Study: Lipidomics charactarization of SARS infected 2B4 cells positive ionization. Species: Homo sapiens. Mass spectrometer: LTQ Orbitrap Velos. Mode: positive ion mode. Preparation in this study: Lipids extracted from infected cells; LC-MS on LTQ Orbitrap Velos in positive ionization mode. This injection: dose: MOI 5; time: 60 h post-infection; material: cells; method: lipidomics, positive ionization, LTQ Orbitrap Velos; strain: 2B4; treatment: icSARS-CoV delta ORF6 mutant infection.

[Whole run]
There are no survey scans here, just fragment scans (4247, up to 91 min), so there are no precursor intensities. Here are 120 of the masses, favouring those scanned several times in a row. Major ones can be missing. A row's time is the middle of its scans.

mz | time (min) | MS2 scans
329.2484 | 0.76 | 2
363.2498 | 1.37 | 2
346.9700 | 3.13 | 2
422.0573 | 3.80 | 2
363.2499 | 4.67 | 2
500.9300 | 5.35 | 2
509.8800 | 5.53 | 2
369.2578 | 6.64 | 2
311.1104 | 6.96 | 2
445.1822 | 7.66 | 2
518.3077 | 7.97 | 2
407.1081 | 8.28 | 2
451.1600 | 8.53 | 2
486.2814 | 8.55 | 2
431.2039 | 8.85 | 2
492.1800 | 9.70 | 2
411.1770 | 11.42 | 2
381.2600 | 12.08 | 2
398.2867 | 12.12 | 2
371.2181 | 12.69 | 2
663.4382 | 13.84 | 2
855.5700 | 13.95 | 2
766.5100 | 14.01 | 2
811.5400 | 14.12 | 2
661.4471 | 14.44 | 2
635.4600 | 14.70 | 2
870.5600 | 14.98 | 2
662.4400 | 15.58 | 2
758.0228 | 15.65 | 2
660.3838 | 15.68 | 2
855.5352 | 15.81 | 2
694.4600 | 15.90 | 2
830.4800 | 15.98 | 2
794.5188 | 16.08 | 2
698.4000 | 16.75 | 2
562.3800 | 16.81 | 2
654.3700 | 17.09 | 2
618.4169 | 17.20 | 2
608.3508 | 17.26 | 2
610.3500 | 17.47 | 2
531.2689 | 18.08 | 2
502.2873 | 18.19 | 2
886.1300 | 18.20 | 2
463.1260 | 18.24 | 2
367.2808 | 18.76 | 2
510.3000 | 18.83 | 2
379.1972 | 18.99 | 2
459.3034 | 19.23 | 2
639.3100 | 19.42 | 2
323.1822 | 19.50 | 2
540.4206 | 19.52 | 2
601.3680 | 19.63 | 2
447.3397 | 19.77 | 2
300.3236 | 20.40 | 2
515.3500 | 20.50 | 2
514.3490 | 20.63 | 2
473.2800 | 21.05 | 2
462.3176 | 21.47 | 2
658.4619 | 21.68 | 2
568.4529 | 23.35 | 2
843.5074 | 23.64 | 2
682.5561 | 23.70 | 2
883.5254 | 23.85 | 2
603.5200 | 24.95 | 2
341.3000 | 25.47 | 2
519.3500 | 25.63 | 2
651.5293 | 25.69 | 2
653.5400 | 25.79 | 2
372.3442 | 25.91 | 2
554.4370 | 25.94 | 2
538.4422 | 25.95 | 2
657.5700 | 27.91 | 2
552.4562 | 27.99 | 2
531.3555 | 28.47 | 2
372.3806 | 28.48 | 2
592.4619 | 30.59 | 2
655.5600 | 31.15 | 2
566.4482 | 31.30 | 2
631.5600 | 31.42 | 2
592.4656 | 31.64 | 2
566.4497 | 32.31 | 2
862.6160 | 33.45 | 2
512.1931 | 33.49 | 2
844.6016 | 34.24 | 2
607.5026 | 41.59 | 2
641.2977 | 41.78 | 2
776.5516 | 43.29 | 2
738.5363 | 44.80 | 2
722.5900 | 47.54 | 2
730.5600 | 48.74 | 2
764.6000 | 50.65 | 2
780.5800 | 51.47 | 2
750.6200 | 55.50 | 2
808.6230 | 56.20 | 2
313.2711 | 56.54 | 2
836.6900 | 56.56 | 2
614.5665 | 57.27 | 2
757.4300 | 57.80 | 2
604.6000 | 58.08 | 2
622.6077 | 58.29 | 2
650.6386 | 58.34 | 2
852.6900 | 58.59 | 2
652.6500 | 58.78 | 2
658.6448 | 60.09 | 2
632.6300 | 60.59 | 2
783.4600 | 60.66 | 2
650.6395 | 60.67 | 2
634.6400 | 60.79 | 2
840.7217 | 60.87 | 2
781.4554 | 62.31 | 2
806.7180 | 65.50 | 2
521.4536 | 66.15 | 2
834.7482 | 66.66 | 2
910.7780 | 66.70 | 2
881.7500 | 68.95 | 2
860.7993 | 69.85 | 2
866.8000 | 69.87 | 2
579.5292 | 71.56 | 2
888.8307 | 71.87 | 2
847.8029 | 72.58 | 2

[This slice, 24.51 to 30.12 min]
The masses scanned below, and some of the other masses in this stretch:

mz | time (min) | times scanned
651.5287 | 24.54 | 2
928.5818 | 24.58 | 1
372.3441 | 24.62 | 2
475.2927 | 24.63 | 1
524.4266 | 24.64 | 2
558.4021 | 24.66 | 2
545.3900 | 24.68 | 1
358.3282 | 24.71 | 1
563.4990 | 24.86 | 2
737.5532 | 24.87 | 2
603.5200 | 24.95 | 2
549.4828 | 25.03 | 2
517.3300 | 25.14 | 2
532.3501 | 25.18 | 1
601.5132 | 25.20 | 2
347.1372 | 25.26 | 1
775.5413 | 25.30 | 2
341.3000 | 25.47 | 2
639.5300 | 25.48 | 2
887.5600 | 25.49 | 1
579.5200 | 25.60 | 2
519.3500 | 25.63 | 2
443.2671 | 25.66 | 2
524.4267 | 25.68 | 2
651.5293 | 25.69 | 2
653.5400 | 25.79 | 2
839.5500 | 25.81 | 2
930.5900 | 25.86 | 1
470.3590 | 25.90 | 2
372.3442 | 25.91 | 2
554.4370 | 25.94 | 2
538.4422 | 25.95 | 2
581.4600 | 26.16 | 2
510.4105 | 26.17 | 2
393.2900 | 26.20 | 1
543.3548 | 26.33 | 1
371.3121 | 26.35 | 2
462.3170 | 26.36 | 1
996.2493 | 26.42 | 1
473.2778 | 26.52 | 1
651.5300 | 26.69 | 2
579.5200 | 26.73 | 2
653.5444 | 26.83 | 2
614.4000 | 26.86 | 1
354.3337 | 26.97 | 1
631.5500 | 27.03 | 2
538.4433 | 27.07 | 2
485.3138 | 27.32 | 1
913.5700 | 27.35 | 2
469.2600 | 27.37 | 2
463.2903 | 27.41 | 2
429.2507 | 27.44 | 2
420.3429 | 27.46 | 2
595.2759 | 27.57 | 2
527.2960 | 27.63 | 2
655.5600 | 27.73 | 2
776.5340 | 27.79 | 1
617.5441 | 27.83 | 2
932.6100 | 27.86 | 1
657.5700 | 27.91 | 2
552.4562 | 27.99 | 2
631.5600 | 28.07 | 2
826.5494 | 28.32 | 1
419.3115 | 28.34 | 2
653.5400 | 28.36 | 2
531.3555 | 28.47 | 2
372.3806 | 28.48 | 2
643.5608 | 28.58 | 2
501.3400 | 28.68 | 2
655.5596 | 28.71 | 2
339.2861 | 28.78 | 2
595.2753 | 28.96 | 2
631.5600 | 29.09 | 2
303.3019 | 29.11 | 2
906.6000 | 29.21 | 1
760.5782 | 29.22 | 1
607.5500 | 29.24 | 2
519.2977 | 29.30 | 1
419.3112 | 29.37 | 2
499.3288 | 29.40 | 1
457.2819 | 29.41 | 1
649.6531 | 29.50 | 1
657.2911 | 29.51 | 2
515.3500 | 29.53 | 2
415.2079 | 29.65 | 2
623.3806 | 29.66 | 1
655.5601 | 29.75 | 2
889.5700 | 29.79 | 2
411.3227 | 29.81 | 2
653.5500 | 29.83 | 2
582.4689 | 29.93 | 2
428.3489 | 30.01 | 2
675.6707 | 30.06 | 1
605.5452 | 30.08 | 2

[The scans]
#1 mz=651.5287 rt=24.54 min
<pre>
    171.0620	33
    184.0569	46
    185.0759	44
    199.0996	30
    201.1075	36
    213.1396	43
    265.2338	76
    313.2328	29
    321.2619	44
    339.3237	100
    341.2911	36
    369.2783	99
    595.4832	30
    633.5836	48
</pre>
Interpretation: The ion is C43H71O4+. A better scan would help confirm this. Some main peaks are unassigned, so the spectrum may be mixed.

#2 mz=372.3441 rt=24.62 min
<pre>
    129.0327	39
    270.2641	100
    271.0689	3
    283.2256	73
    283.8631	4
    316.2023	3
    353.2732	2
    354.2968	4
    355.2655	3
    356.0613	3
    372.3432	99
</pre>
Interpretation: Best ion formula, uncertain: C22H46NO3+. A better scan would help confirm this. Some main peaks are unassigned, so the spectrum may be mixed.

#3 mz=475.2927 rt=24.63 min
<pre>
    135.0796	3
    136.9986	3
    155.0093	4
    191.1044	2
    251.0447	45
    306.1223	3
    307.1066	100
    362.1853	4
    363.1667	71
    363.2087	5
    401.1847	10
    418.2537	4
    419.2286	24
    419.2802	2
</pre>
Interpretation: Best ion formula, uncertain: C28H44O4P+. This spectrum alone may not be enough to confirm it.
Fragment ions:
m/z 307.1066 C16H20O4P+
m/z 251.0447 C12H12O4P+
Candidates for C28H43O4P [M+H]+, with the chance of each:
bis(2,4-ditert-butylphenyl) hydrogen phosphate, CC(C)(C)c1ccc(OP(=O)(O)Oc2ccc(C(C)(C)C)cc2C(C)(C)C)c(C(C)(C)C)c1: 0.22
bis(3,5-ditert-butyl-4-hydroxyphenyl)phosphinic acid, CC(C)(C)c1cc(P(=O)(O)c2cc(C(C)(C)C)c(O)c(C(C)(C)C)c2)cc(C(C)(C)C)c1O: 0.04
CC(C)(C)c1cc(-c2cc(C(C)(C)C)cc(C(C)(C)C)c2OP(O)O)c(O)c(C(C)(C)C)c1: 0.03
bis(3,5-ditert-butylphenyl) hydrogen phosphate, CC(C)(C)c1cc(OP(=O)(O)Oc2cc(C(C)(C)C)cc(C(C)(C)C)c2)cc(C(C)(C)C)c1: 0.03
other: 0.68

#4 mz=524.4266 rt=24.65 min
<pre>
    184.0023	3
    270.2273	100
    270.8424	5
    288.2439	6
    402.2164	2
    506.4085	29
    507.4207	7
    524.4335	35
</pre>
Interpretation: Best ion formula, uncertain: C31H58NO5+. A better scan would help confirm this. Some main peaks are unassigned, so the spectrum may be mixed.

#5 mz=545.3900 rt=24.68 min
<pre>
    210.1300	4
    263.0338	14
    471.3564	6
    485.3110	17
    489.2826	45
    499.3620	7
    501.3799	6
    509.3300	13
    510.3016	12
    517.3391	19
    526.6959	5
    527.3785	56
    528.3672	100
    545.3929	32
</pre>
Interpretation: Best ion formula, uncertain: C32H53N2O5+.

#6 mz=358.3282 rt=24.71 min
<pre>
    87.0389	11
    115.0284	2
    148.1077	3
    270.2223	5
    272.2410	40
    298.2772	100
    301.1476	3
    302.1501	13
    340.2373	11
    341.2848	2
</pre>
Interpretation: Best ion formula, uncertain: C21H44NO3+. A better scan would help confirm this.

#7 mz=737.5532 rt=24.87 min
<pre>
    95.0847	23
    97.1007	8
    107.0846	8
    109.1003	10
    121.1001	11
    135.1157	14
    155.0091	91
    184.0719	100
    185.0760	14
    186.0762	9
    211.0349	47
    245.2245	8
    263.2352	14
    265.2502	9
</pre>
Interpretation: Tentatively the lipid PE-Cer 40:5;O2 (C42H77N2O6P, [M+H]+).
Fragment ions:
m/z 265.2502 C18H33O+
m/z 263.2352 C18H31O+
m/z 245.2245 C18H29+
m/z 211.0349 C6H12O6P+
m/z 184.0719 C5H15NO4P+
m/z 155.0091 C3H8O5P+
m/z 135.1157 C10H15+
m/z 121.1001 C9H13+
m/z 109.1003 C8H13+
m/z 107.0846 C8H11+
m/z 97.1007 C7H13+
m/z 95.0847 C7H11+

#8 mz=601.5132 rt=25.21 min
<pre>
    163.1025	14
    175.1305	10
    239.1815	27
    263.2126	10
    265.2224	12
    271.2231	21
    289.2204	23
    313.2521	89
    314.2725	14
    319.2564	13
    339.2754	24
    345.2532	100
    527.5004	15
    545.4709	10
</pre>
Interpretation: The ion is C39H69O4+. A better scan would help confirm this.

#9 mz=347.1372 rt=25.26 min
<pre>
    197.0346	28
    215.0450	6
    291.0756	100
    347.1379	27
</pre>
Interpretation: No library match. Ranked ion formulas (unconfirmed): C19H24O4P+, score 0.75; C20H24ClO3+, score 0.09. If right, neutral C19H23O4P, [M+H]+. Assuming C19H24O4P+: assigned ions: 291.0756 C15H16O4P+, 215.0450 C9H12O4P+, 197.0346 C9H10O3P+. Mass differences fit C4H8 to 291.0756.

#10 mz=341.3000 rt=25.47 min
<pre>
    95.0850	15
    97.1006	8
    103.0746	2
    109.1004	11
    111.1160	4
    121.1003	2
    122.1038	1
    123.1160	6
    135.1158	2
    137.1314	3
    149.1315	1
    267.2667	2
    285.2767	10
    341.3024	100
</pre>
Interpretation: Ion C21H41O3+, likely [M+H]+ of C21H40O3; structure open.
Fragment ions:
m/z 341.3024 C21H41O3+ (precursor)
m/z 285.2767 C18H37O2+
m/z 267.2667 C18H35O+
m/z 149.1315 C11H17+
m/z 137.1314 C10H17+
m/z 135.1158 C10H15+
m/z 123.1160 C9H15+
m/z 121.1003 C9H13+
m/z 111.1160 C8H15+
m/z 109.1004 C8H13+
m/z 103.0746 C5H11O2+
m/z 97.1006 C7H13+
m/z 95.0850 C7H11+

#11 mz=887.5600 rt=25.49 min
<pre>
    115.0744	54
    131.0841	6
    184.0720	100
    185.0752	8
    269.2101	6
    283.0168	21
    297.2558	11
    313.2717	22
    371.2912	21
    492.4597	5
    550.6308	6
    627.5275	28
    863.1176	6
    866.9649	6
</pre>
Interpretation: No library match. No confident formula. Low-mass fragments fit 131.0841 C10H11+, 115.0744 C6H11O2+.

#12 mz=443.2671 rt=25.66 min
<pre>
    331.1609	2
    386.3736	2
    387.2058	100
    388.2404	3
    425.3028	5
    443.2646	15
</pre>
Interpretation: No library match. Ranked ion formulas (unconfirmed): C27H40O3P+, score 0.08. Mass differences fit C4H8 to 387.2058.

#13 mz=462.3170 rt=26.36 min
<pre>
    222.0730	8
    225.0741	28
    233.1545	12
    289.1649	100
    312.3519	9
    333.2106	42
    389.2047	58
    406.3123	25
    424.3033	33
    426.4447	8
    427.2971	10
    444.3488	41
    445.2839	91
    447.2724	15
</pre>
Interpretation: Best ion formula, uncertain: C27H44NO5+.

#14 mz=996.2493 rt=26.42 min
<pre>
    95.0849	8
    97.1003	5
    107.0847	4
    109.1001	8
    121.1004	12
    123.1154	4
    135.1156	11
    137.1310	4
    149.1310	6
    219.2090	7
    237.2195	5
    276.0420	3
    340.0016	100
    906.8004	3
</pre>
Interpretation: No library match. No confident formula. Low-mass fragments fit 149.1310 C11H17+, 135.1156 C10H15+, 121.1004 C9H13+, 109.1001 C8H13+, 95.0849 C7H11+.

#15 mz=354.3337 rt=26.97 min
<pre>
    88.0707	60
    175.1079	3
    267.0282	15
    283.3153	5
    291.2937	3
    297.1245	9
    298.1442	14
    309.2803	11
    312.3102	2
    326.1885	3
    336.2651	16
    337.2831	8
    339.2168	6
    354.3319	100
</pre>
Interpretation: Best ion formula, uncertain: C22H44NO2+. A better scan would help confirm this.

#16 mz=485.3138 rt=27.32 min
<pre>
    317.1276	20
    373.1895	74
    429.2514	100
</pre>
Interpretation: Best ion formula, uncertain: C30H46O3P+.
Fragment ions:
m/z 429.2514 C26H38O3P+
m/z 373.1895 C22H30O3P+
m/z 317.1276 C18H22O3P+

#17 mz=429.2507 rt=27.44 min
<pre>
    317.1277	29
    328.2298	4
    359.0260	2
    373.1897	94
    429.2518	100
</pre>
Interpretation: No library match. Ranked ion formulas (unconfirmed): C23H38N2NaO2S+, score 0.10. Mass differences fit C4H8 to 373.1897.

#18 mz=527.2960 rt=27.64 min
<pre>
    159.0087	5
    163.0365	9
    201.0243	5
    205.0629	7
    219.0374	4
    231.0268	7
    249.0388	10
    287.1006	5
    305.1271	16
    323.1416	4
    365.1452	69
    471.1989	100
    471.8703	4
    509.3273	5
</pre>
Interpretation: Best ion formula, uncertain: C31H43O7+. A better scan would help confirm this. Some main peaks are unassigned, so the spectrum may be mixed.

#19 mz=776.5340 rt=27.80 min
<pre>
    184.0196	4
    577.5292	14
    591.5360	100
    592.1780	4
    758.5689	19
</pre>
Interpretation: Best ion formula, uncertain: C41H79NO10P+. A better scan would help confirm this.

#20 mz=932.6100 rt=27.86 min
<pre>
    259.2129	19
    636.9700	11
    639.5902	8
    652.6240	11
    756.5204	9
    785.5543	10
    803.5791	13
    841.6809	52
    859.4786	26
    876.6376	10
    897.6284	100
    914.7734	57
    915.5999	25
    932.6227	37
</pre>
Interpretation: Best ion formula, uncertain: C49H91NO13P+. A better scan would help confirm this. Some main peaks are unassigned, so the spectrum may be mixed.

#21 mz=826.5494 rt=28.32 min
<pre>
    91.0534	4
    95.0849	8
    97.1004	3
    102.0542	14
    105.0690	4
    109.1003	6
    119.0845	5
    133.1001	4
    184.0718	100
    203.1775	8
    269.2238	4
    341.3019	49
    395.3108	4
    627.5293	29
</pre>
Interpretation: Ion C45H81NO10P+, likely [M+H]+ of C45H80NO10P; structure open. A better scan would help confirm this.
Fragment ions:
m/z 627.5293 C41H71O4+
m/z 395.3108 C24H43O4+
m/z 341.3019 C21H41O3+
m/z 203.1775 C15H23+
m/z 184.0718 C5H15NO4P+
m/z 119.0845 C9H11+
m/z 109.1003 C8H13+
m/z 105.0690 C8H9+
m/z 102.0542 C4H8NO2+
m/z 95.0849 C7H11+
Candidates for C45H80NO10P [M+H]+, with the chance of each:
CCCCCC=CCC=CCC=CCC=CCCCC(=O)OC(COC(=O)CCCCCCCCCCCCCCCCC)COP(=O)(O)OCCNCC(=O)O: 0.20
other: 0.80

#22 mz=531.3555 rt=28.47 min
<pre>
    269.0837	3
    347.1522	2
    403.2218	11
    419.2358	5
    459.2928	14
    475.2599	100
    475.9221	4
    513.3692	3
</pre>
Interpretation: Best ion formula, uncertain: C32H52O4P+. A better scan would help confirm this. Some main peaks are unassigned, so the spectrum may be mixed.

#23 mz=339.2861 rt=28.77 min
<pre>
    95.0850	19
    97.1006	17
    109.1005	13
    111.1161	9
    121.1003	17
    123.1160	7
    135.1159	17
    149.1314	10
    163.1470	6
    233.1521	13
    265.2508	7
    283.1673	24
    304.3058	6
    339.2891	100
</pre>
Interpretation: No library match. No confident formula. Low-mass fragments fit 135.1159 C10H15+, 123.1160 C9H15+, 121.1003 C9H13+, 111.1161 C8H15+, 109.1005 C8H13+, 97.1006 C7H13+, 95.0850 C7H11+.

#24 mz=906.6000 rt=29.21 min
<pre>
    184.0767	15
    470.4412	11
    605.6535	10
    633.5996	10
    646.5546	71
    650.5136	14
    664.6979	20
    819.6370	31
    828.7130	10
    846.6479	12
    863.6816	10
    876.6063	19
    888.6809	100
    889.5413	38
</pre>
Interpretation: Best ion formula, uncertain: C47H89NO13P+.

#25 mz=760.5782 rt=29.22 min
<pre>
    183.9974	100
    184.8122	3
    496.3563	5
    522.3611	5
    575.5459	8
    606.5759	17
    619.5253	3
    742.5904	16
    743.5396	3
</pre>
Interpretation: The ion is C42H83NO8P+. A better scan would help confirm this. Some main peaks are unassigned, so the spectrum may be mixed.

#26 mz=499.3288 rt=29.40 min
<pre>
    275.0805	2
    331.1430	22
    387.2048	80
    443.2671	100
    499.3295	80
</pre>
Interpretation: Best ion formula, uncertain: C31H48O3P+.
Fragment ions:
m/z 499.3295 C31H48O3P+ (precursor)
m/z 443.2671 C27H40O3P+
m/z 387.2048 C23H32O3P+
m/z 331.1430 C19H24O3P+

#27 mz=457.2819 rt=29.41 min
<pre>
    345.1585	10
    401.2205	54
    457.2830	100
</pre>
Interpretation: Ion C28H42O3P+, likely [M+H]+ of C28H41O3P; structure open.
Fragment ions:
m/z 457.2830 C28H42O3P+ (precursor)
m/z 401.2205 C24H34O3P+
m/z 345.1585 C20H26O3P+
Candidates for C28H41O3P [M+H]+, with the chance of each:
CC(C)(C)c1cc(C(C)(C)C)c2op(O)oc3c(C(C)(C)C)cc(C(C)(C)C)cc3c2c1: 0.27
other: 0.73

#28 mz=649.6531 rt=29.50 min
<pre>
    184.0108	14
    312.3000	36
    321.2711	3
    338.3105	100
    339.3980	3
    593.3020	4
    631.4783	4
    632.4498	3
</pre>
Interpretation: Best ion formula, uncertain: C42H85N2O2+. A better scan would help confirm this. Some main peaks are unassigned, so the spectrum may be mixed.

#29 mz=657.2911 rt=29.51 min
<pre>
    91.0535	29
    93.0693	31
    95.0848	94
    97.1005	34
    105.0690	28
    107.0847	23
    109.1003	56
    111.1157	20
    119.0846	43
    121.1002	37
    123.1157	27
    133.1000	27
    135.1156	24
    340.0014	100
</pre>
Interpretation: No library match. No confident formula. Low-mass fragments fit 135.1156 C10H15+, 133.1000 C10H13+, 123.1157 C9H15+, 121.1002 C9H13+, 119.0846 C9H11+, 111.1157 C8H15+, 109.1003 C8H13+, 107.0847 C8H11+, 105.0690 C8H9+, 97.1005 C7H13+, 95.0848 C7H11+, 93.0693 C7H9+, 91.0535 C7H7+. Possible markers: 91.0535 (benzyl or tropylium).

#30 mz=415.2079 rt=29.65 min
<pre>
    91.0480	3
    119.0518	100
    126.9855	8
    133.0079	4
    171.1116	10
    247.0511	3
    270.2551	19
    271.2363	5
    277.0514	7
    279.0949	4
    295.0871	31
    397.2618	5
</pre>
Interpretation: Best ion formula, uncertain: C24H31O6+. A better scan would help confirm this. Some main peaks are unassigned, so the spectrum may be mixed.

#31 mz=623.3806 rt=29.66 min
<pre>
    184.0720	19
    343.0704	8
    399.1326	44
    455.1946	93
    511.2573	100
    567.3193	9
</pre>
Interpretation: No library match. Ranked ion formulas (unconfirmed): C38H56O5P+, score 0.40.

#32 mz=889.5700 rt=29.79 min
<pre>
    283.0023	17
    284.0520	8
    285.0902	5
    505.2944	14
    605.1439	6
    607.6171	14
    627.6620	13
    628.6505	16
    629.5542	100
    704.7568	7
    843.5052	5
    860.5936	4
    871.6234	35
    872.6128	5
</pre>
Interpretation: Best ion formula, uncertain: C47H86O13P+.

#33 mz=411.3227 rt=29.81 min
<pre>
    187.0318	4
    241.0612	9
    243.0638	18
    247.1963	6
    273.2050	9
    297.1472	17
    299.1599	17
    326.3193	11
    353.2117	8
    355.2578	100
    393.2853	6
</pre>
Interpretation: The ion is C28H43O2+. A better scan would help confirm this. Some main peaks are unassigned, so the spectrum may be mixed.

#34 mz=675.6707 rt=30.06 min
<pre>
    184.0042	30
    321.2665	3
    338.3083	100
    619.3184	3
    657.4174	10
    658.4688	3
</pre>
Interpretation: Best ion formula, uncertain: C44H87N2O2+. A better scan would help confirm this.

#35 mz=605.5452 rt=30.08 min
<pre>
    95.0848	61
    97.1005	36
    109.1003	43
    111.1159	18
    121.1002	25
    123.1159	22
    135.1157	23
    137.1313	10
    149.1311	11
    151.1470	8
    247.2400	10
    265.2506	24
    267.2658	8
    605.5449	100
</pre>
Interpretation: Ion C39H73O4+, likely [M+H-H2O]+ of C39H74O5; structure open.
Fragment ions:
m/z 605.5449 C39H73O4+ (precursor)
m/z 267.2658 C18H35O+
m/z 265.2506 C18H33O+
m/z 247.2400 C18H31+
m/z 151.1470 C11H19+
m/z 149.1311 C11H17+
m/z 137.1313 C10H17+
m/z 135.1157 C10H15+
m/z 123.1159 C9H15+
m/z 121.1002 C9H13+
m/z 111.1159 C8H15+
m/z 109.1003 C8H13+
m/z 97.1005 C7H13+
m/z 95.0848 C7H11+

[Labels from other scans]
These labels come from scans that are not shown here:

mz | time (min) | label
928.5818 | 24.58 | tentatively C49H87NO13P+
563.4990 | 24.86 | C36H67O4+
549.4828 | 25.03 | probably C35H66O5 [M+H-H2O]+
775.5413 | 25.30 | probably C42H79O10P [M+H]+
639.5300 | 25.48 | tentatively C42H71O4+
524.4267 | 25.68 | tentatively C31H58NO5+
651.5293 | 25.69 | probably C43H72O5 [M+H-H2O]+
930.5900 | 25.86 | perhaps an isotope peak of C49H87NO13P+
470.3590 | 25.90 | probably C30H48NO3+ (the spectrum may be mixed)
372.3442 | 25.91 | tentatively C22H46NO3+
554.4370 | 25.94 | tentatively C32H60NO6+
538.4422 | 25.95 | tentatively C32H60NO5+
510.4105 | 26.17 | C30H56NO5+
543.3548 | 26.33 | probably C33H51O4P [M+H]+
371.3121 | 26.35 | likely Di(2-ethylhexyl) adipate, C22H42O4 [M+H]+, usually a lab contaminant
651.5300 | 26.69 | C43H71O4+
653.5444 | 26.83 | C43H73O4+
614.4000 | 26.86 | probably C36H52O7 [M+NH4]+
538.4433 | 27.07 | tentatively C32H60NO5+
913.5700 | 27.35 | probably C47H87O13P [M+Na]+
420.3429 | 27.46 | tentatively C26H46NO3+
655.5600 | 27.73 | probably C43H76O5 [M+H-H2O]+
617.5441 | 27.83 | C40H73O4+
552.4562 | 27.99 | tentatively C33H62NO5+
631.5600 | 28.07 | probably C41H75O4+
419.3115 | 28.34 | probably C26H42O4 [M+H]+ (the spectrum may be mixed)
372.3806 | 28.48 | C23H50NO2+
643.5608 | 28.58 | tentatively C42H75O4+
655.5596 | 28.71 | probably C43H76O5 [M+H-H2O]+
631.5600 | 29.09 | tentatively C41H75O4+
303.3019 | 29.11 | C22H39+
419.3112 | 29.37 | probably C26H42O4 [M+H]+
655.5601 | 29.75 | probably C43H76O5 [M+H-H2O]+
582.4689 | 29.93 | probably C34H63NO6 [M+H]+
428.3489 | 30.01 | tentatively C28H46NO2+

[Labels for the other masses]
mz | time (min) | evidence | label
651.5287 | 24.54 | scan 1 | probably C43H71O4+ (the spectrum may be mixed)
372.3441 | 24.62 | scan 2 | tentatively C22H46NO3+ (the spectrum may be mixed)
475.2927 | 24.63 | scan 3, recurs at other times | tentatively C28H44O4P+ (perhaps background, or a peak's tail)
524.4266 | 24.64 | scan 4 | tentatively C31H58NO5+ (the spectrum may be mixed)
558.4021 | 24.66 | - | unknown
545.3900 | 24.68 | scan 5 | tentatively C32H53N2O5+
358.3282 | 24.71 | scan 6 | tentatively C21H44NO3+
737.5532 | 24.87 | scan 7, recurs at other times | tentatively PE-Cer 40:5;O2, C42H77N2O6P [M+H]+ (perhaps background, or a peak's tail)
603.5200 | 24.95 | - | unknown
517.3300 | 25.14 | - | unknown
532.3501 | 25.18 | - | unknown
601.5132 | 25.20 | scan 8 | probably C39H69O4+
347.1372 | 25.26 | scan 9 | unknown
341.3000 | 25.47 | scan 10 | probably C21H40O3 [M+H]+
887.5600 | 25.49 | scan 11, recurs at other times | unknown (perhaps background, or a peak's tail)
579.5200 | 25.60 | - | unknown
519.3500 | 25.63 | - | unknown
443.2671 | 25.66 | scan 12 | unknown
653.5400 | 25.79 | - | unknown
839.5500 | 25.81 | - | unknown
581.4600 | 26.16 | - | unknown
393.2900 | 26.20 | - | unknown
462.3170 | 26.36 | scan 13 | tentatively C27H44NO5+
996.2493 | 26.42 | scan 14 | unknown
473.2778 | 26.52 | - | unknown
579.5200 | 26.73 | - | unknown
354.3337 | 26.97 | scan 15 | tentatively C22H44NO2+
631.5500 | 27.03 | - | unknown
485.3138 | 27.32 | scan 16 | tentatively C30H46O3P+
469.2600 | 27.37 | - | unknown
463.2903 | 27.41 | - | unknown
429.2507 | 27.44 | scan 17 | unknown
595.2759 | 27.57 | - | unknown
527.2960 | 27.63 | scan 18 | tentatively C31H43O7+ (the spectrum may be mixed)
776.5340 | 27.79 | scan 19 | tentatively C41H79NO10P+
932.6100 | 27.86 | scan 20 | tentatively C49H91NO13P+ (the spectrum may be mixed)
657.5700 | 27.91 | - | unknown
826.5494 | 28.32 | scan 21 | probably C45H80NO10P [M+H]+
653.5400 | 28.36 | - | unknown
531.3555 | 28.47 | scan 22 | tentatively C32H52O4P+ (the spectrum may be mixed)
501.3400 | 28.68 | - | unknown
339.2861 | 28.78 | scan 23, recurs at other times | unknown (perhaps background, or a peak's tail)
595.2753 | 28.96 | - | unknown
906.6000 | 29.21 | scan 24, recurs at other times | tentatively C47H89NO13P+ (perhaps background, or a peak's tail)
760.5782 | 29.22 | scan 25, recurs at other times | probably C42H83NO8P+ (the spectrum may be mixed) (perhaps background, or a peak's tail)
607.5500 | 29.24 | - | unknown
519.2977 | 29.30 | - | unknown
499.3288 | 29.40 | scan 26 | tentatively C31H48O3P+
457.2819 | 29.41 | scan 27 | probably C28H41O3P [M+H]+
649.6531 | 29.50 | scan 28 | tentatively C42H85N2O2+ (the spectrum may be mixed)
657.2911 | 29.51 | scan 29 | unknown
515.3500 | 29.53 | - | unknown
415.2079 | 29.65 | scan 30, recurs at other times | tentatively C24H31O6+ (the spectrum may be mixed) (perhaps background, or a peak's tail)
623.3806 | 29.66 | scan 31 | unknown
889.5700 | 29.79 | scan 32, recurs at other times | tentatively C47H86O13P+ (perhaps background, or a peak's tail)
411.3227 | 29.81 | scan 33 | probably C28H43O2+ (the spectrum may be mixed)
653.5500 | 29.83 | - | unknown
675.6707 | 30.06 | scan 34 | tentatively C44H87N2O2+
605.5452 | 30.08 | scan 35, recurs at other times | probably C39H74O5 [M+H-H2O]+ (perhaps background, or a peak's tail)